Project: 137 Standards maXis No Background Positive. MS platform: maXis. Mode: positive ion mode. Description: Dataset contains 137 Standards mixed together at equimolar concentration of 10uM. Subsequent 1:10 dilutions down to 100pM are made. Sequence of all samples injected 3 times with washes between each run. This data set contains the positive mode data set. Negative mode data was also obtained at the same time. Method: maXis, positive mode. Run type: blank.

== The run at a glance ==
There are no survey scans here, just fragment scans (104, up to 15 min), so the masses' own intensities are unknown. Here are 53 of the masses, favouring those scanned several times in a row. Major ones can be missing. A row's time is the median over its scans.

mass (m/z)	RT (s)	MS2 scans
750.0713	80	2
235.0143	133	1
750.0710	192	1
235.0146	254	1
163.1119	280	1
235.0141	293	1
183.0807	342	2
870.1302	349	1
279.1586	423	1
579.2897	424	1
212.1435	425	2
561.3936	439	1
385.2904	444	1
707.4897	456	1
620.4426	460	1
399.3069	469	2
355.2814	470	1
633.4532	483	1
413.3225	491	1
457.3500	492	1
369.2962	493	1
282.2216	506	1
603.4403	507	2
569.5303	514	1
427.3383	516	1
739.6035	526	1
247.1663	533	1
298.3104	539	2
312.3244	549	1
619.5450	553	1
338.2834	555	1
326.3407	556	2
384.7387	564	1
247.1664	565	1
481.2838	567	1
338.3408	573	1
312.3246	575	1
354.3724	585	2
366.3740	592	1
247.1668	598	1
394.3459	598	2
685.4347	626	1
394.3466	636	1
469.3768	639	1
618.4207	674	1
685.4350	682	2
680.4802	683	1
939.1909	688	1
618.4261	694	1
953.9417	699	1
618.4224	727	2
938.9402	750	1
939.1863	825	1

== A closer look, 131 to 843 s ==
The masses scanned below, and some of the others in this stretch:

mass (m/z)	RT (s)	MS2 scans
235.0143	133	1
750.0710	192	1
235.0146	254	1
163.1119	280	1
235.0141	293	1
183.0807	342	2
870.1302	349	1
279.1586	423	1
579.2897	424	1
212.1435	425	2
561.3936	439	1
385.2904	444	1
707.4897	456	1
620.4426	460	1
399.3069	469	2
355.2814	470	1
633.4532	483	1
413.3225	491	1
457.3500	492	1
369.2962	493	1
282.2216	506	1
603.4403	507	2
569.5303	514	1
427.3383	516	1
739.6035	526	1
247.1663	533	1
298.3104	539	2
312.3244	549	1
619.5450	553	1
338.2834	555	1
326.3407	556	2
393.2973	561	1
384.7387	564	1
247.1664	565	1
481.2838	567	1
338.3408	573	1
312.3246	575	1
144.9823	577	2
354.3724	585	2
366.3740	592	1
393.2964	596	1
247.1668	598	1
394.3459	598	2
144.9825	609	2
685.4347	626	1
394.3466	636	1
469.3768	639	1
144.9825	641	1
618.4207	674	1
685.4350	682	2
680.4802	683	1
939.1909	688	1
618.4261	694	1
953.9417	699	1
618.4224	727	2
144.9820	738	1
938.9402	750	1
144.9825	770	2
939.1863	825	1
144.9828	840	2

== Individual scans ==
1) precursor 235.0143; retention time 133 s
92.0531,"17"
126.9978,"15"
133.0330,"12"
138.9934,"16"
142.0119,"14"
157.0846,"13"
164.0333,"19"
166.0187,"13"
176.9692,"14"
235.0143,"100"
Best ion formula, uncertain: C8H6F3N2OS+.

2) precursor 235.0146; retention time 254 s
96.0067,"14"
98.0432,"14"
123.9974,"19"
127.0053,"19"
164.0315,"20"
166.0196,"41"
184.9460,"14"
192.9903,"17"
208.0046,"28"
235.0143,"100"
[M+H]+ of C8H5F3N2OS; best candidate, uncertain: Riluzole, Nc1nc2ccc(OC(F)(F)F)cc2s1.

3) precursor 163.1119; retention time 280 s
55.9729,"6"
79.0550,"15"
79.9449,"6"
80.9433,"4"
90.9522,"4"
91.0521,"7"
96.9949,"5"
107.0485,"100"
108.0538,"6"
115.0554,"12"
Ion C11H15O+, likely [M+H]+ of C11H14O; structure open. This scan alone may not settle the call.
Peak formulas, by exact mass:
- 79.0550 C6H7+ (C5H8O lost)
- 107.0485 C7H7O+ (C4H8 lost)

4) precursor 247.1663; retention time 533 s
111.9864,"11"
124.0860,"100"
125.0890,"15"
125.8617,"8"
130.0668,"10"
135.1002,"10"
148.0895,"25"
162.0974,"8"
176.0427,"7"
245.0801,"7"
Best ion formula, uncertain: C12H19N6+. This scan alone may not settle the call.
Peak formulas, by exact mass:
- 124.0860 C6H10N3+

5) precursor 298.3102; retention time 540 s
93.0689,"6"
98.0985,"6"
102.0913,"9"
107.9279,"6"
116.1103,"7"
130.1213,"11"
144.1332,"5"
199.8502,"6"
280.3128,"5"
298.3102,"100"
Ion formula C19H40NO+; adduct and structure open.

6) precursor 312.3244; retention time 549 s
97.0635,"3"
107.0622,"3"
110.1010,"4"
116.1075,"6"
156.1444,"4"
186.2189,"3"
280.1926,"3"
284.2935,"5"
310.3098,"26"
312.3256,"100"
Best ion formula, uncertain: C20H42NO+. This scan alone may not settle the call.

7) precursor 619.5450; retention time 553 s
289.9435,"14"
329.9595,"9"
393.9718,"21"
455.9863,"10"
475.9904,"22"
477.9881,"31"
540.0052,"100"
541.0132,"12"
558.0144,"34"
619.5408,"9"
Reads as inorganic or metal-containing ion.

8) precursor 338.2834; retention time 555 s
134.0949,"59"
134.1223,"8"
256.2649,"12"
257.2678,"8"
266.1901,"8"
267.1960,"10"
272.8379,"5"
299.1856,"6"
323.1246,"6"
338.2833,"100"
Best ion formula, uncertain: C24H36N+.

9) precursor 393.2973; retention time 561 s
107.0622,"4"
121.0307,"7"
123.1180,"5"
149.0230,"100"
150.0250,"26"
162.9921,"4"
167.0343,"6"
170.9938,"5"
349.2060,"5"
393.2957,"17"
Best ion formula, uncertain: C22H42NaO4+. The call may need more than this one scan.

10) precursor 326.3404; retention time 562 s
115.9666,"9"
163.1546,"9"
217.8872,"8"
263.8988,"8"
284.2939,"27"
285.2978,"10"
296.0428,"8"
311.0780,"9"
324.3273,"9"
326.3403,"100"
Ion formula C21H44NO+; adduct and structure open. This scan alone may not settle the call.

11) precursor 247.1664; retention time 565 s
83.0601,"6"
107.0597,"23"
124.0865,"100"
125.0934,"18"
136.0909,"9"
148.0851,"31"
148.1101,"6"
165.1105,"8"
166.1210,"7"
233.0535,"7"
Best ion formula, uncertain: C12H19N6+. This scan alone may not settle the call.
Peak formulas, by exact mass:
- 83.0601 C4H7N2+
- 107.0597 C6H7N2+
- 124.0865 C6H10N3+

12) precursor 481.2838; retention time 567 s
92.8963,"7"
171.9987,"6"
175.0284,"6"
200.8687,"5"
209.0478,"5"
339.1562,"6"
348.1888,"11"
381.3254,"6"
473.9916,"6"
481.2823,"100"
Best ion formula, uncertain: C28H43NaO3P+. This ion alone may not settle the call.

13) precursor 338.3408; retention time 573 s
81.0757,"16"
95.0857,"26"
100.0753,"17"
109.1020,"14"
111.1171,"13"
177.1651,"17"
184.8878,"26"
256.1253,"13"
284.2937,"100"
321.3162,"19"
Best ion formula, uncertain: C22H44NO+.

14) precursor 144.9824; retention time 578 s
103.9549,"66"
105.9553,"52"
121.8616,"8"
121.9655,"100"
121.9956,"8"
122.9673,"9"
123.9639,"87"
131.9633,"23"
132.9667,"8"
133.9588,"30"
Reads as inorganic or metal-containing ion.

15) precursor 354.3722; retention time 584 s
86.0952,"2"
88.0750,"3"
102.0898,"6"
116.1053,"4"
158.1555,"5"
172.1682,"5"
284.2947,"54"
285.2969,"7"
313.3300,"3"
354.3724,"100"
Ion C23H48NO+, likely [M+H]+ of C23H47NO; structure open. This scan alone may not settle the call.
Possible structures for C23H47NO [M+H]+ (probability):
- amylamine-C18:0, CCCCCCCCCCCCCCCCCC(=O)NCCCCC 6%
- N-(3-methylbutyl)octadecanamide, CCCCCCCCCCCCCCCCCC(=O)NCCC(C)C 6%
- other 88%
Peak formulas, by exact mass:
- 88.0750 C4H10NO+
- 172.1682 C10H22NO+
- 284.2947 C18H38NO+ (C5H10 lost)
- 354.3724 precursor

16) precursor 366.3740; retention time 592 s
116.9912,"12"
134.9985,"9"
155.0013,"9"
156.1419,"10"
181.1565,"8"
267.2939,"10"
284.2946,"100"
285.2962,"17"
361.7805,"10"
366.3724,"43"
Ion formula C24H48NO+; adduct and structure open. This scan alone may not settle the call.
Peak formulas, by exact mass:
- 284.2946 C18H38NO+ (C6H10 lost)
- 366.3724 precursor

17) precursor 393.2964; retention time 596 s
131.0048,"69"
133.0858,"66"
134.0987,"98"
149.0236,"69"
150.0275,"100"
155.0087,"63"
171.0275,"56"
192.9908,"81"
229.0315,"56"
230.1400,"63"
Best ion formula, uncertain: C22H42NaO4+. The call may need more than this one scan. Much of the strong signal is not assigned to this ion.

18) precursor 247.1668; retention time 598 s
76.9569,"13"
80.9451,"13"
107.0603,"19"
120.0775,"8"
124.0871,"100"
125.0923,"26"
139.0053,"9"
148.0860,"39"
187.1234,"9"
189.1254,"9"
Ion formula C12H19N6+; adduct and structure open. This scan alone may not settle the call.
Peak formulas, by exact mass:
- 107.0603 C6H7N2+
- 124.0871 C6H10N3+
- 148.0860 C8H10N3+ (C4H9N3 lost)

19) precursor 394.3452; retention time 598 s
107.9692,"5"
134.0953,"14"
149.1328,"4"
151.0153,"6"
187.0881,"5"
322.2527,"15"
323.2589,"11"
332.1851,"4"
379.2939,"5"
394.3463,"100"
Ion formula C28H44N+; adduct and structure open. This scan alone may not settle the call.

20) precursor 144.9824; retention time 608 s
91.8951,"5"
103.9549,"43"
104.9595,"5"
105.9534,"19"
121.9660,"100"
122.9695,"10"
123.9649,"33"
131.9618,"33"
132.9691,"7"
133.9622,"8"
Reads as inorganic or metal-containing ion.

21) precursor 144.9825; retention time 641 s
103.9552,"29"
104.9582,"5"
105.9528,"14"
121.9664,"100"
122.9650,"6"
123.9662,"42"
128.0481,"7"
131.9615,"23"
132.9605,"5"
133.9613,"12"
Reads as inorganic or metal-containing ion.

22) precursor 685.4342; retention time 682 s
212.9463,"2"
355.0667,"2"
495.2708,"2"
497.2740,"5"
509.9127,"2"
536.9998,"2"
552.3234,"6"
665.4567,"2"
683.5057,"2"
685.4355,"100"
Best ion formula, uncertain: C42H63NaO4P+. This ion alone may not settle the call.

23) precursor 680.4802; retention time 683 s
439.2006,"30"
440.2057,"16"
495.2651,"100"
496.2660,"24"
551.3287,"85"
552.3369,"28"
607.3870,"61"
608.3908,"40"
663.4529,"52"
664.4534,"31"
Likely Tris(2,4-di-tert-butylphenyl)phosphate, CC(C)(C)c1ccc(OP(=O)(Oc2ccc(C(C)(C)C)cc2C(C)(C)C)Oc2ccc(C(C)(C)C)cc2C(C)(C)C)c(C(C)(C)C)c1 (C42H63O4P, [M+NH4]+). Likely class: Organic phosphoric acids and derivatives.
Possible structures for C42H63O4P [M+NH4]+ (probability):
- Tris(2,4-di-tert-butylphenyl)phosphate, CC(C)(C)c1ccc(OP(=O)(Oc2ccc(C(C)(C)C)cc2C(C)(C)C)Oc2ccc(C(C)(C)C)cc2C(C)(C)C)c(C(C)(C)C)c1 80%
- other 20%
Peak formulas, by exact mass:
- 439.2006 C26H32O4P+
- 495.2651 C30H40O4P+
- 551.3287 C34H48O4P+
- 552.3369 C34H49O4P+•
- 607.3870 C38H56O4P+ (C4H11N lost)
- 663.4529 C42H64O4P+ (NH3 lost)

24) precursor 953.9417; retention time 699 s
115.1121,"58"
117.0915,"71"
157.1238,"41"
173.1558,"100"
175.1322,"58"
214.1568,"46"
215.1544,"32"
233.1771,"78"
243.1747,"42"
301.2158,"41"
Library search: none. Formula: undetermined. Fragments with one fitting formula: 117.0915 C6H13O2+, 115.1121 C7H15O+.

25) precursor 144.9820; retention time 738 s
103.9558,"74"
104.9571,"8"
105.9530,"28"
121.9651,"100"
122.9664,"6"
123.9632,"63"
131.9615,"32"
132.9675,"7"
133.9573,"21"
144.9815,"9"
Reads as inorganic or metal-containing ion.

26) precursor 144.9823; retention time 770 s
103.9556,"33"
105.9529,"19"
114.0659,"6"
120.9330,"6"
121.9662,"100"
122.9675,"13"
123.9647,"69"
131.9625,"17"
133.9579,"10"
Reads as inorganic or metal-containing ion.

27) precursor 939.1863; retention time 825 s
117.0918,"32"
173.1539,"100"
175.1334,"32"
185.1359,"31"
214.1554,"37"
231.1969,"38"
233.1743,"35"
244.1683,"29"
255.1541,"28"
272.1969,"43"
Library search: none. Formula: undetermined. Fragments with one fitting formula: 173.1539 C10H21O2+, 117.0918 C6H13O2+.

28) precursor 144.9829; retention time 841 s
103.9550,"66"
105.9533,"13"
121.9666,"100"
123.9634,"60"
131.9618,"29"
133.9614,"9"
Reads as inorganic or metal-containing ion.

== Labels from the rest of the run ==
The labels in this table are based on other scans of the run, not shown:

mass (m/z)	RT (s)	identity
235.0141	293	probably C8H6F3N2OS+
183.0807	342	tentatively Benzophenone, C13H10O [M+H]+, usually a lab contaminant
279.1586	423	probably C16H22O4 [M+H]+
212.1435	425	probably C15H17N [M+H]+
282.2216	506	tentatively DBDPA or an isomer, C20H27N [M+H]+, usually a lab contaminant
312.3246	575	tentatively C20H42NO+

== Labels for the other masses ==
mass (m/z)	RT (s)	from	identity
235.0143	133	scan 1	tentatively C8H6F3N2OS+
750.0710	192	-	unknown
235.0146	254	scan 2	tentatively Riluzole, C8H5F3N2OS [M+H]+
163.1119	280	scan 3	probably C11H14O [M+H]+
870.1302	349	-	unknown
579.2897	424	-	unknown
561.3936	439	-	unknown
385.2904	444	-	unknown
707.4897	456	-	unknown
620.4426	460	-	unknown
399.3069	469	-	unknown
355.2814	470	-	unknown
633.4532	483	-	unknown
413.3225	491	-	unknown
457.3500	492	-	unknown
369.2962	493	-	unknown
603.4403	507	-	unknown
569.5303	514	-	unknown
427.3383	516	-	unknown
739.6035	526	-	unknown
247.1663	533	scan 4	tentatively C12H19N6+
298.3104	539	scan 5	probably C19H40NO+
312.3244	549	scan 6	tentatively C20H42NO+
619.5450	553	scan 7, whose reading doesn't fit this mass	unknown
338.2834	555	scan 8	tentatively C24H36N+
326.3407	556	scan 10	probably C21H44NO+
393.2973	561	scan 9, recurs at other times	tentatively C22H42NaO4+ (perhaps background, or a peak's tail)
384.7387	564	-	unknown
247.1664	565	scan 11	tentatively C12H19N6+
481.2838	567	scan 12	tentatively C28H43NaO3P+
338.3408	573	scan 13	tentatively C22H44NO+
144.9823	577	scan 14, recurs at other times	probably an inorganic or metal-containing ion (perhaps background, or a peak's tail)
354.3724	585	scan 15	probably C23H47NO [M+H]+
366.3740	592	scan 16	probably C24H48NO+
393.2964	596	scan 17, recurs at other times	tentatively C22H42NaO4+ (the spectrum may be mixed) (perhaps background, or a peak's tail)
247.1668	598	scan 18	probably C12H19N6+
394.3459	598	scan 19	probably C28H44N+
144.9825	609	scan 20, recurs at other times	probably an inorganic or metal-containing ion (perhaps background, or a peak's tail)
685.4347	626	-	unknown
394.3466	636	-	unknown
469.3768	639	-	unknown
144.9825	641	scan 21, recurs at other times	probably an inorganic or metal-containing ion (perhaps background, or a peak's tail)
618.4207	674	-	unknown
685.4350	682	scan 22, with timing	probably [M+Na]+ of the molecule that gives 680.4802 (likely Tris(2,4-di-tert-butylphenyl)phosphate), usually a lab contaminant
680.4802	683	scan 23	likely Tris(2,4-di-tert-butylphenyl)phosphate, C42H63O4P [M+NH4]+, usually a lab contaminant
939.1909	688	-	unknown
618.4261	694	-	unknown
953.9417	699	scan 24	unknown
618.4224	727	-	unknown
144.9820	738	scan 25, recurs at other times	probably an inorganic or metal-containing ion (perhaps background, or a peak's tail)
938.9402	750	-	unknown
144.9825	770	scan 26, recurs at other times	probably an inorganic or metal-containing ion (perhaps background, or a peak's tail)
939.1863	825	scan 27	unknown
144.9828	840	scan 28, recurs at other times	probably an inorganic or metal-containing ion (perhaps background, or a peak's tail)

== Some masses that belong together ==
- At 683 s, 2 masses probably come from one molecule, likely Tris(2,4-di-tert-butylphenyl)phosphate (C42H63O4P), usually a lab contaminant: 680.4802 [M+NH4]+ and 685.4350 [M+Na]+.